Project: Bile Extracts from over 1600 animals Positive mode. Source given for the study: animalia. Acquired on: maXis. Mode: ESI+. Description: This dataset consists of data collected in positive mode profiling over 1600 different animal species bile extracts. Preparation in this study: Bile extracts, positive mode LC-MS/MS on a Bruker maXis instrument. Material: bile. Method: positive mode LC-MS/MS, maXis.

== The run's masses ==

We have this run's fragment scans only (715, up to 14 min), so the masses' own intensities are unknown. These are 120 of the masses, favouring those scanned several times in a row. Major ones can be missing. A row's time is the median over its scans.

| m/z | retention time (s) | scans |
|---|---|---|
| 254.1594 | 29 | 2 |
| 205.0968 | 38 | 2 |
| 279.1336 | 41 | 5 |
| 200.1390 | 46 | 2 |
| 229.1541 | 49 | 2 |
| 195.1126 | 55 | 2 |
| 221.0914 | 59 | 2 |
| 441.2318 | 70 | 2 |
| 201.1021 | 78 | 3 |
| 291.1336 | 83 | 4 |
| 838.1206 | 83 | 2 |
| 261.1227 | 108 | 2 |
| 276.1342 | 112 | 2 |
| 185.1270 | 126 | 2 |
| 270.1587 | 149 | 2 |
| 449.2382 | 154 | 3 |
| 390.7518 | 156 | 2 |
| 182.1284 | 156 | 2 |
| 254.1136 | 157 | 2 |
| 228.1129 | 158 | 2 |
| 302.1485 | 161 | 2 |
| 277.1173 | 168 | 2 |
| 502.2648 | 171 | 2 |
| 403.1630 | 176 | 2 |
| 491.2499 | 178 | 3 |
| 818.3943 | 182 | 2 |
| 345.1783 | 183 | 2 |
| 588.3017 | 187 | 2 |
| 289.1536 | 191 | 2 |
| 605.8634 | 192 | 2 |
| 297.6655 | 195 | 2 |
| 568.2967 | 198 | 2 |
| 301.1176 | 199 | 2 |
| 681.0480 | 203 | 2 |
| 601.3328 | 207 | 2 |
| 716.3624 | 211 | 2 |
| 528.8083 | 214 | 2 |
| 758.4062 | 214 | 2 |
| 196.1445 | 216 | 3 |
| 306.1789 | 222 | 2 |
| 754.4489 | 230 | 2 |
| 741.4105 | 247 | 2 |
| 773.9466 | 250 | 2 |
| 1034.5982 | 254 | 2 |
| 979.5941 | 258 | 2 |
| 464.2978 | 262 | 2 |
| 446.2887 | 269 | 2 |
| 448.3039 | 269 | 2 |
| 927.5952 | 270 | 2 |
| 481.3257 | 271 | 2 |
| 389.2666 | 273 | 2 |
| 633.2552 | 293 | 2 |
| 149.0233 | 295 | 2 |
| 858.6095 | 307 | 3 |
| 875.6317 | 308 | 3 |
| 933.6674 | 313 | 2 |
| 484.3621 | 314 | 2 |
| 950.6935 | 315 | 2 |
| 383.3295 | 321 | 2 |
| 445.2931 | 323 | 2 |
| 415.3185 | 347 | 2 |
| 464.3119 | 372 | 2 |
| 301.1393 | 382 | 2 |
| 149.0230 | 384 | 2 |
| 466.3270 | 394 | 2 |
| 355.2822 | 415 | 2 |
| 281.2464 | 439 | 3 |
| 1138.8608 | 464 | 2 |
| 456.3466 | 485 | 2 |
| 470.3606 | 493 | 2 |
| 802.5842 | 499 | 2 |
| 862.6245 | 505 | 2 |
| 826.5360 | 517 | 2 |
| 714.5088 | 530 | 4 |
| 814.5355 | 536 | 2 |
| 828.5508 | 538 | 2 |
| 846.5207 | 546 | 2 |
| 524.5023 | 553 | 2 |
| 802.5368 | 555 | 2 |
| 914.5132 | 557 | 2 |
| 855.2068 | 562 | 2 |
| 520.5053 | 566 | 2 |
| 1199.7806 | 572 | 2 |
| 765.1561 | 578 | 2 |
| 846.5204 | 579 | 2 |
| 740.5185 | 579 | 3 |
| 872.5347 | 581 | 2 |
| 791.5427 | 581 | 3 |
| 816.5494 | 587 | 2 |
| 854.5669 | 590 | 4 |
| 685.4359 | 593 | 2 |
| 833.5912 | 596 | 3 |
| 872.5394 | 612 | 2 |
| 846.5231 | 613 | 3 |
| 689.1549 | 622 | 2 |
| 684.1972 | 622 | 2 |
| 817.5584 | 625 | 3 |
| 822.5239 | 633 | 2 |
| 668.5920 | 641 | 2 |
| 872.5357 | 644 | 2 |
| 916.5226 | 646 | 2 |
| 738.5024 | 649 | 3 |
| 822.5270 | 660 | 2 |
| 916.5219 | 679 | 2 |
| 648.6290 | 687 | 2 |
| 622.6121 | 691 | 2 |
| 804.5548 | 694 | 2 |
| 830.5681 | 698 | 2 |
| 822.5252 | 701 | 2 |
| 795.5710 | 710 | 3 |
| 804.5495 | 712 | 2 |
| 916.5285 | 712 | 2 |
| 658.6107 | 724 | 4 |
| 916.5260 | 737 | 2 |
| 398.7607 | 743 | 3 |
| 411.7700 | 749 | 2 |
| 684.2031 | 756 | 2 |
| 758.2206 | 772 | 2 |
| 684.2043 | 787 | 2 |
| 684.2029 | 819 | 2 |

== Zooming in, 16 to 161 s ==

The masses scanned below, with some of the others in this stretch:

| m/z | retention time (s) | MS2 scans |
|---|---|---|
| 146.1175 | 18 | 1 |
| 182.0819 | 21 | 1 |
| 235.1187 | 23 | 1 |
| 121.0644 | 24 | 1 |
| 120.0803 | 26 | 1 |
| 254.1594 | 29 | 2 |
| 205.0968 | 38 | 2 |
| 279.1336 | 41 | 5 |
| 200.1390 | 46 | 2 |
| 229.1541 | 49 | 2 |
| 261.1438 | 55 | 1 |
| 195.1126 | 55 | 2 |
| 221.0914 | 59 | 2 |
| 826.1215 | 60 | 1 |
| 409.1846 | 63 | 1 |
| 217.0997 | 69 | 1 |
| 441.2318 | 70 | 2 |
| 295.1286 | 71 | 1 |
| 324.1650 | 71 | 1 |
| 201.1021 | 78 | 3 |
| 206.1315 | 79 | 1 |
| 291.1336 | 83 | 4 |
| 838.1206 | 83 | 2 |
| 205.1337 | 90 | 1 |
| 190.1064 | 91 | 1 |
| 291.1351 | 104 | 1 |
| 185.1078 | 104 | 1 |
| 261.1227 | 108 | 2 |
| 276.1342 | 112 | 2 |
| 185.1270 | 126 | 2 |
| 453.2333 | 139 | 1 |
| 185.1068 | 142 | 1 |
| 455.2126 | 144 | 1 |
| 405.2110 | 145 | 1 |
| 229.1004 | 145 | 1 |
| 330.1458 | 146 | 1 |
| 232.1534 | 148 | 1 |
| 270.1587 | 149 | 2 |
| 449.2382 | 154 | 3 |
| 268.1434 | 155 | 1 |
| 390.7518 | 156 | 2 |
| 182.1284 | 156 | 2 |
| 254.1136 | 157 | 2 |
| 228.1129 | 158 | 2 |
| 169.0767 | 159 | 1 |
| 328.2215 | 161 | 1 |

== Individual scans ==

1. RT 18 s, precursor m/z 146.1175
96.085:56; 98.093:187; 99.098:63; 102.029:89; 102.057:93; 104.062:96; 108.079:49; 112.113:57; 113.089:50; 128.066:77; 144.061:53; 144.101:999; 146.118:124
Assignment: The ion is C7H16NO2+.

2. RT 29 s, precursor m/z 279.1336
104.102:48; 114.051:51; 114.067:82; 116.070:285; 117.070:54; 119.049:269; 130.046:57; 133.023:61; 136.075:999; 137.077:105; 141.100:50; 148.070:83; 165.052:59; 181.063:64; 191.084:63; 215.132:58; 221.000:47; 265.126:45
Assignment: C14H19N2O4+; most likely C14H18N2O4 as [M+H]+. No structure assigned. Class: Carboxylic acids and derivatives.
Fragment ions:
181.063 C13H9O+
136.075 C8H10NO+ (C6H9NO3 lost)
133.023 C3H5N2O4+ (C11H14 lost)
119.049 C8H7O+ (C6H12N2O3 lost)
117.070 C9H9+ (C5H10N2O4 lost)
116.070 C5H10NO2+ (C9H9NO2 lost)

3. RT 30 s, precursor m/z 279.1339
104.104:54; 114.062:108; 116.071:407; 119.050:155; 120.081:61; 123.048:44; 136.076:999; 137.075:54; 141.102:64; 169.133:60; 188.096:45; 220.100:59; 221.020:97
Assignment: C14H19N2O4+; most likely C14H18N2O4 as [M+H]+. No structure assigned. Class: Carboxylic acids and derivatives.
Fragment ions:
141.102 C7H13N2O+ (C7H6O3 lost)
136.076 C8H10NO+ (C6H9NO3 lost)
120.081 C8H10N+ (C6H9NO4 lost)
119.050 C8H7O+ (C6H12N2O3 lost)
116.071 C5H10NO2+ (C9H9NO2 lost)
Chance of each structure for C14H18N2O4 [M+H]+:
tyrosyl-proline, NC(Cc1ccc(O)cc1)C(=O)N1CCCC1C(=O)O 10%
something else 90%

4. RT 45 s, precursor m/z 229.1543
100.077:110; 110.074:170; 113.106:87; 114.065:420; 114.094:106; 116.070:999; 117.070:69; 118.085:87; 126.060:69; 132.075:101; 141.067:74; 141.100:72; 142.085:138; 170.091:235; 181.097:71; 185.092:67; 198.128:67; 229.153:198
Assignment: Best ion formula, uncertain: C11H21N2O3+.
Fragment ions:
229.153 C11H21N2O3+ (precursor)
185.092 C8H13N2O3+ (C3H8 lost)
181.097 C9H13N2O2+
142.085 C7H12NO2+ (C4H9NO lost)
141.067 C6H9N2O2+ (C5H12O lost)
118.085 C5H12NO2+ (C6H9NO lost)
117.070 C9H9+
116.070 C5H10NO2+ (C6H11NO lost)
113.106 C6H13N2+ (C5H8O3 lost)
100.077 C5H10NO+ (C6H11NO2 lost)

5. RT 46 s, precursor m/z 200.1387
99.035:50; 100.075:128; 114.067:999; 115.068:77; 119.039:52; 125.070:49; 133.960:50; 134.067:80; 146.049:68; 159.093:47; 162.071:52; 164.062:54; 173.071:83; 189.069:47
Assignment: Best ion formula, uncertain: C9H18N3O2+. This ion alone may not settle the call.
Fragment ions:
125.070 C6H9N2O+ (C3H9NO lost)
100.075 C5H10NO+ (C4H8N2O lost)

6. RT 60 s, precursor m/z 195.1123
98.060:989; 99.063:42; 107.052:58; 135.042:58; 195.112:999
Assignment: Possibly a dimer of the ion at 98.060. Candidate ion formulas, none certain: C10H15N2O2+, score 0.27.

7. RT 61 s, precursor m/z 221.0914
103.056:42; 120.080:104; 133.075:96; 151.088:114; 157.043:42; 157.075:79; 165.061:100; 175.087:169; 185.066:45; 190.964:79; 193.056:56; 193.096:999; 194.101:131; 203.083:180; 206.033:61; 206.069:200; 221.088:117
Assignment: C11H13N2O3+; most likely C11H12N2O3 as [M+H]+. No structure assigned.
Fragment ions:
203.083 C11H11N2O2+ (H2O lost)
193.096 C10H13N2O2+ (CO lost)
175.087 C10H11N2O+ (CH2O2 lost)
157.075 C10H9N2+ (CH2O2 + H2O lost)
133.075 C8H9N2+ (C3H4O3 lost)
120.080 C8H10N+ (C3H3NO3 lost)

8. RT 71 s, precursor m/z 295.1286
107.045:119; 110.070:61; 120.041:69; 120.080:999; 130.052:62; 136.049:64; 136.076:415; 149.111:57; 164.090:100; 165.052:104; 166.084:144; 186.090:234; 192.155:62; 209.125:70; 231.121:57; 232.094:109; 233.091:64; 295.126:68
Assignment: Likely Glutamylphenylalanine, NC(CCC(=O)NC(Cc1ccccc1)C(=O)O)C(=O)O (C14H18N2O5, [M+H]+).
Fragment ions:
295.126 C14H19N2O5+ (precursor)
233.091 C12H13N2O3+ (C2H6O2 lost)
232.094 C13H14NO3+ (CH5NO2 lost)
186.090 C12H12NO+ (C2H7NO4 lost)
164.090 C6H14NO4+ (C8H5NO lost)
136.076 C8H10NO+ (C6H9NO4 lost)
120.080 C8H10N+ phenylalanine immonium
107.045 C2H7N2O3+ (C12H12O2 lost)
Chance of each structure for C14H18N2O5 [M+H]+:
Glutamylphenylalanine, NC(CCC(=O)NC(Cc1ccccc1)C(=O)O)C(=O)O 81%
NC(=O)CCC(NC(Cc1ccccc1)C(=O)O)C(=O)O 10%
something else 9%

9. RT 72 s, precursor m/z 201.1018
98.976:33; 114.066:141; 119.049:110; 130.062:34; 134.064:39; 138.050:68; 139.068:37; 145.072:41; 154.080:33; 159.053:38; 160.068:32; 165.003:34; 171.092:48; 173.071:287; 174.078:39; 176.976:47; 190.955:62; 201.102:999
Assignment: Best ion formula, uncertain: C12H13N2O+.

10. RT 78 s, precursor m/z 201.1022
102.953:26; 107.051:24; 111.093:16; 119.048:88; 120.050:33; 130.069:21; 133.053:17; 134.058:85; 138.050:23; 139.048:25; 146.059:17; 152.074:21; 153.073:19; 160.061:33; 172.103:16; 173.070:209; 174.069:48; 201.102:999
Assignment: Best ion formula, uncertain: C12H13N2O+.
Fragment ions:
201.102 C12H13N2O+ (precursor)
173.070 C10H9N2O+ (C2H4 lost)
146.059 C9H8NO+ (C3H5N lost)
134.058 C8H8NO+ (C4H5N lost)
119.048 C8H7O+ (C4H6N2 lost)
Chance of each structure for C12H12N2O [M+H]+:
4-(5,6-dihydro-4H-pyrrolo[2,1-e]pyrazol-3-yl)phenol, Oc1ccc(-c2cnn3c2CCC3)cc1 21%
something else 79%

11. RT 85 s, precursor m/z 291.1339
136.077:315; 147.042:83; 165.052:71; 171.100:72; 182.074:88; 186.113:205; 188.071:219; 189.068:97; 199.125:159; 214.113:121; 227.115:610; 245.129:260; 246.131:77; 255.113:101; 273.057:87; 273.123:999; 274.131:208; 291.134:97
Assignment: C15H19N2O4+; most likely C15H18N2O4 as [M+H]+. No structure assigned.
Fragment ions:
291.134 C15H19N2O4+ (precursor)
273.123 C15H17N2O3+ (H2O lost)
255.113 C15H15N2O2+ (2 H2O lost)
245.129 C14H17N2O2+ (CH2O2 lost)
188.071 C11H10NO2+ (C4H9NO2 lost)
186.113 C9H16NO3+ (C6H3NO lost)
171.100 C9H15O3+ (C6H4N2O lost)
147.042 C9H7O2+ (C6H12N2O2 lost)

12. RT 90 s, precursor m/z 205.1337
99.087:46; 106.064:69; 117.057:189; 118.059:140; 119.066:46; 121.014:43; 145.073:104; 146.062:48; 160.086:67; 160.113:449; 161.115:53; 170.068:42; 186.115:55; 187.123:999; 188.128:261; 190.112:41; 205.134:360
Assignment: Candidate ion formulas, none certain: C12H17N2O+, score 0.89. Top candidate: [M+H]+ of C12H16N2O. Assuming C12H17N2O+: assigned ions: 187.123 C12H15N2+, 160.113 C11H14N+, 106.064 C7H8N+. Precursor loses H2O to 187.123, CH3NO to 160.113.

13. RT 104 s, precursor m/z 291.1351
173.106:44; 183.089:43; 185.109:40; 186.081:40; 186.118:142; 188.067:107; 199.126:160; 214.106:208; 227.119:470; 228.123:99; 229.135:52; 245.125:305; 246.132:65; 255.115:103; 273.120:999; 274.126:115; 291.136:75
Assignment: C15H19N2O4+; most likely C15H18N2O4 as [M+H]+. No structure assigned.
Fragment ions:
291.136 C15H19N2O4+ (precursor)
273.120 C15H17N2O3+ (H2O lost)
245.125 C14H17N2O2+ (CH2O2 lost)
227.119 C14H15N2O+ (CH2O2 + H2O lost)
214.106 C10H16NO4+ (C5H3N lost)
183.089 C12H11N2+ (C3H8O4 lost)
173.106 C11H13N2+ (C4H6O4 lost)

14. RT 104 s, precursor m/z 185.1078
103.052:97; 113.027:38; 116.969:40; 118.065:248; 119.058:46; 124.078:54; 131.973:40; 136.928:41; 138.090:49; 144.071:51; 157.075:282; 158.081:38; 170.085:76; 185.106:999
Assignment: The ion is C12H13N2+. A better scan would help confirm this.

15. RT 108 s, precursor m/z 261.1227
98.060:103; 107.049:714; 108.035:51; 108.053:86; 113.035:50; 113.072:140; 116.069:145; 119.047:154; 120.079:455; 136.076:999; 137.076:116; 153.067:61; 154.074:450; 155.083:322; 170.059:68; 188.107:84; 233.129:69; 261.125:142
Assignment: Tentative: cyclo(tyrosyl-prolyl) (C14H16N2O3, [M+H]+), O=C1C(Cc2ccc(O)cc2)N=C(O)C2CCCN12, or a close isomer. Compound class: Carboxylic acids and derivatives.
Fragment ions:
261.125 C14H17N2O3+ (precursor)
233.129 C13H17N2O2+ (CO lost)
188.107 C12H14NO+ (C2H3NO2 lost)
136.076 C8H10NO+ (C6H7NO2 lost)
107.049 C7H7O+ (C7H10N2O2 lost)
98.060 C5H8NO+ (C9H9NO2 lost)

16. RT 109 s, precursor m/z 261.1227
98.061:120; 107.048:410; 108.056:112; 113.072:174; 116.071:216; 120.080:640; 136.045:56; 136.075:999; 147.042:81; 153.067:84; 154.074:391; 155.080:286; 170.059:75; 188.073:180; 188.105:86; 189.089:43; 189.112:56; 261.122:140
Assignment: [M+H]+ of C14H16N2O3; a weak lead is cyclo(tyrosyl-prolyl), O=C1NC(Cc2ccc(O)cc2)C(=O)N2CCCC12 or something close to it.
Fragment ions:
261.122 C14H17N2O3+ (precursor)
189.089 C12H13O2+ (C2H4N2O lost)
188.105 C12H14NO+ (C2H3NO2 lost)
170.059 C11H8NO+ (C3H9NO2 lost)
155.080 C7H11N2O2+ (C7H6O lost)
136.075 C8H10NO+ (C6H7NO2 lost)
120.080 C8H10N+ (C6H7NO3 lost)
116.071 C5H10NO2+ (C9H7NO lost)
107.048 C7H7O+ (C7H10N2O2 lost)
98.061 C5H8NO+ (C9H9NO2 lost)
Chance of each structure for C14H16N2O3 [M+H]+:
cyclo(tyrosyl-prolyl), O=C1NC(Cc2ccc(O)cc2)C(=O)N2CCCC12 19%
something else 81%

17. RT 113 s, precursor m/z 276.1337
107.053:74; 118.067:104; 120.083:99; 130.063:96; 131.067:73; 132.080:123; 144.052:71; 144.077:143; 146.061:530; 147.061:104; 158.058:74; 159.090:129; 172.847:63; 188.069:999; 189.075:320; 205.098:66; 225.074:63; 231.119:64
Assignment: C14H18N3O3+; most likely C14H17N3O3 as [M+H]+. No structure assigned. Class: Carboxylic acids and derivatives.
Fragment ions:
205.098 C11H13N2O2+ (C3H5NO lost)
188.069 C11H10NO2+ (C3H8N2O lost)
159.090 C10H11N2+ (C4H7NO3 lost)
158.058 C10H8NO+ (C4H10N2O2 lost)
146.061 C9H8NO+ (C5H10N2O2 lost)
144.077 C5H10N3O2+ (C9H8O lost)
132.080 C9H10N+ (C5H8N2O3 lost)
Chance of each structure for C14H17N3O3 [M+H]+:
Alanyl-tryptophan, CC(N)C(=O)NC(Cc1c[nH]c2ccccc12)C(=O)O 52%
something else 48%

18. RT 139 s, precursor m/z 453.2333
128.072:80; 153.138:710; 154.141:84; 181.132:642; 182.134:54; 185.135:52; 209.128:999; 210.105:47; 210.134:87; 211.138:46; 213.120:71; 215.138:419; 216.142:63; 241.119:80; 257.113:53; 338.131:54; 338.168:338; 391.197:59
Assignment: C21H33N4O7+; most likely C21H32N4O7 as [M+H]+. No structure assigned. Class: Polypeptides.
Fragment ions:
391.197 C19H27N4O5+ (C2H6O2 lost)
338.168 C16H24N3O5+ (C5H9NO2 lost)
338.131 C15H20N3O6+ (C6H13NO lost)
257.113 C11H17N2O5+ (C10H16N2O2 lost)
241.119 C11H17N2O4+
215.138 C10H19N2O3+
213.120 C5H17N4O5+
211.138 C6H19N4O4+
209.128 C11H17N2O2+
181.132 C10H17N2O+
153.138 C9H17N2+

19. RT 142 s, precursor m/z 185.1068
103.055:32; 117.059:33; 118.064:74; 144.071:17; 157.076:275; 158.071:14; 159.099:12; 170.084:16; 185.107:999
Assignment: C12H13N2+; most likely C12H12N2 as [M+H]+. No structure assigned. A better scan would help confirm this.
Fragment ions:
185.107 C12H13N2+ (precursor)
157.076 C10H9N2+ (C2H4 lost)
118.064 C8H8N+ (C4H5N lost)
103.055 C8H7+ (C4H6N2 lost)
Chance of each structure for C12H12N2 [M+H]+:
2,3-dihydro-1H-cyclopenta[b]quinolin-9-amine, Nc1c2c(nc3ccccc13)CCC2 12%
1,2,3,4-Tetrahydrophenazine, c1ccc2nc3c(nc2c1)CCCC3 3%
something else 85%

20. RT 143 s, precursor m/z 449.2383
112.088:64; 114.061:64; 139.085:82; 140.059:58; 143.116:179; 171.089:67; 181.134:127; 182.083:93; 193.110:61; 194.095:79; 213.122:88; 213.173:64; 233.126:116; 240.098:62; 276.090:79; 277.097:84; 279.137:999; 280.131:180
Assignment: C22H33N4O6+; most likely C22H32N4O6 as [M+H]+. No structure assigned. Class: Polypeptides. A better scan would help confirm this.
Fragment ions:
279.137 C19H19O2+
240.098 C10H14N3O4+
233.126 C13H17N2O2+
213.122 C10H17N2O3+
194.095 C14H12N+
181.134 C10H17N2O+
143.116 C7H15N2O+
139.085 C7H11N2O+
Chance of each structure for C22H32N4O6 [M+H]+:
CCC(C)C(NC(=O)CN)C(=O)N1CCCC1C(=O)NC(Cc1ccc(O)cc1)C(=O)O (in silico) 15%
CC(N)C(=O)NC(C(=O)N1CCCC1C(=O)NC(Cc1ccc(O)cc1)C(=O)O)C(C)C (in silico) 3%
something else 82%

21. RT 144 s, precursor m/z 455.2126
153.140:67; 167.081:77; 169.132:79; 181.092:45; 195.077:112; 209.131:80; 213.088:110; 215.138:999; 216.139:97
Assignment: The ion is C20H31N4O8+. A better scan would help confirm this.
Fragment ions:
215.138 C10H19N2O3+
209.131 C16H17+
195.077 C9H11N2O3+
181.092 C4H13N4O4+
169.132 C9H17N2O+
167.081 C8H11N2O2+
Chance of each structure for C20H32N4O9 [M+H-H2O]+:
CC(C)C(NC(=O)C1CCCN1C(=O)C(CCC(=O)O)NC(=O)C(N)CCC(=O)O)C(=O)O (in silico) 17%
something else 83%

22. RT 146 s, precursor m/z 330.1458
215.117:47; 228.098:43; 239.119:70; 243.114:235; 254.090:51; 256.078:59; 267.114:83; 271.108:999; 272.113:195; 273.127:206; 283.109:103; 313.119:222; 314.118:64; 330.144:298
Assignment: Candidate ion formulas, none certain: C12H25N3NaO4S+, score 0.25; C17H20N3O4+, score 0.25; C14H24N3O4S+, score 0.19. Precursor loses NH3 to 313.119.

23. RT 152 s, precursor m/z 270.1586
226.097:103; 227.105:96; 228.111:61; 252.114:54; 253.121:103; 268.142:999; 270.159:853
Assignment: Candidate ion formulas, none certain: C16H20N3O+, score 0.81. Top candidate: [M+H]+ of C16H19N3O. Assuming C16H20N3O+: assigned ions: 228.111 C13H14N3O+, 226.097 C13H12N3O+.

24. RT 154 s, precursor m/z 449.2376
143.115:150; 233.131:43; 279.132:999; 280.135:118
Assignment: C22H33N4O6+; most likely C22H32N4O6 as [M+H]+. No structure assigned. Class: Polypeptides.
Fragment ions:
279.132 C14H19N2O4+ (C8H14N2O2 lost)
233.131 C18H17+
Chance of each structure for C22H32N4O6 [M+H]+:
CCC(C)C(NC(=O)CN)C(=O)N1CCCC1C(=O)NC(Cc1ccc(O)cc1)C(=O)O (in silico) 17%
CC(N)C(=O)NC(C(=O)N1CCCC1C(=O)NC(Cc1ccc(O)cc1)C(=O)O)C(C)C (in silico) 3%
CC(C)CC(NC(=O)CN)C(=O)N1CCCC1C(=O)NC(Cc1ccc(O)cc1)C(=O)O (in silico) 3%
something else 77%

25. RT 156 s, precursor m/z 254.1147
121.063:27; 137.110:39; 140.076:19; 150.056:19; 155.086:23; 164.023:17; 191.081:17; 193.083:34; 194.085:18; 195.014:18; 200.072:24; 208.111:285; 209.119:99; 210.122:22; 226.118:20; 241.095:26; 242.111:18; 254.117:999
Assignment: C16H16NO2+; most likely C16H15NO2 as [M+H]+. No structure assigned. A better scan would help confirm this.
Fragment ions:
254.117 C16H16NO2+ (precursor)
208.111 C15H14N+ (CH2O2 lost)
155.086 C12H11+ (C4H5NO2 lost)
150.056 C8H8NO2+ (C8H8 lost)
121.063 C8H9O+ (C8H7NO lost)

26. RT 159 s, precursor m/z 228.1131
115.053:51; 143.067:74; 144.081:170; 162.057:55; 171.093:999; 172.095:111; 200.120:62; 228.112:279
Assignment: Best ion formula, uncertain: C13H14N3O+.
Fragment ions:
228.112 C13H14N3O+ (precursor)
171.093 C11H11N2+ (C2H3NO lost)
144.081 C10H10N+ (C3H4N2O lost)
115.053 C9H7+ (C4H7N3O lost)

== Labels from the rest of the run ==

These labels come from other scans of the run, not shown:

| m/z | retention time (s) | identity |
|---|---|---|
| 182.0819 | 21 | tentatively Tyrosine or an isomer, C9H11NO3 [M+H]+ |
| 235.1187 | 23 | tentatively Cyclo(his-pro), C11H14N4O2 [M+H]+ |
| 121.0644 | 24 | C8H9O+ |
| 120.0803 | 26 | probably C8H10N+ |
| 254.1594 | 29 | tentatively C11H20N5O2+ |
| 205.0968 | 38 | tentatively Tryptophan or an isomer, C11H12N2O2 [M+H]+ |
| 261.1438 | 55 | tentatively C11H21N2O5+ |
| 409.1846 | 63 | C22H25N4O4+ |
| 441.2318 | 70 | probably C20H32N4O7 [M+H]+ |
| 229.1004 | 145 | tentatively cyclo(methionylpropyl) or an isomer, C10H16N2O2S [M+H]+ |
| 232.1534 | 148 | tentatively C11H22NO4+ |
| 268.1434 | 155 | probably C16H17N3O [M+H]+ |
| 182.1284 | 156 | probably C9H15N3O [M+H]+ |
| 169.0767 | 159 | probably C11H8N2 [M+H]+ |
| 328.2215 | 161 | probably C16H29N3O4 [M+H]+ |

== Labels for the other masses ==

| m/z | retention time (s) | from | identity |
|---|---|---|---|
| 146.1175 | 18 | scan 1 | probably C7H16NO2+ |
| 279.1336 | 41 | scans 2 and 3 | probably C14H18N2O4 [M+H]+ |
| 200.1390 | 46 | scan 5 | tentatively C9H18N3O2+ |
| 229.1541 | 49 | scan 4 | tentatively C11H21N2O3+ |
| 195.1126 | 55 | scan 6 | unlabelled |
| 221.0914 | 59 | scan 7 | probably C11H12N2O3 [M+H]+ |
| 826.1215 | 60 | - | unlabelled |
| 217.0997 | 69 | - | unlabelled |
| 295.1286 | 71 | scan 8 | likely Glutamylphenylalanine, C14H18N2O5 [M+H]+ |
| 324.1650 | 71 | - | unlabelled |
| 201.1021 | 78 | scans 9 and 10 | tentatively C12H13N2O+ |
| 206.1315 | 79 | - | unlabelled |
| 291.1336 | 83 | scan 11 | probably C15H18N2O4 [M+H]+ |
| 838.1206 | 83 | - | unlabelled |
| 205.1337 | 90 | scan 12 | unlabelled |
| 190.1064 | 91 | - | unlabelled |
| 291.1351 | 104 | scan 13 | probably C15H18N2O4 [M+H]+ |
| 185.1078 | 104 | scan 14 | probably C12H13N2+ |
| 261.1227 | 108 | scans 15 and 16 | tentatively cyclo(tyrosyl-prolyl) or an isomer, C14H16N2O3 [M+H]+ |
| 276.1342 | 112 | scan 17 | probably C14H17N3O3 [M+H]+ |
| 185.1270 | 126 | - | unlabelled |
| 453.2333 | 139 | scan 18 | probably C21H32N4O7 [M+H]+ |
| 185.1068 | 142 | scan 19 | probably C12H12N2 [M+H]+ |
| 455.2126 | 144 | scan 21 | probably C20H31N4O8+ |
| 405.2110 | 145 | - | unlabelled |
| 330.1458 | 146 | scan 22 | unlabelled |
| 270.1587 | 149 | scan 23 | unlabelled |
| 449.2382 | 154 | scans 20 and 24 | probably C22H32N4O6 [M+H]+ |
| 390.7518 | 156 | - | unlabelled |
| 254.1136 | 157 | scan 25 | probably C16H15NO2 [M+H]+ |
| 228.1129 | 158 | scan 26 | tentatively C13H14N3O+ |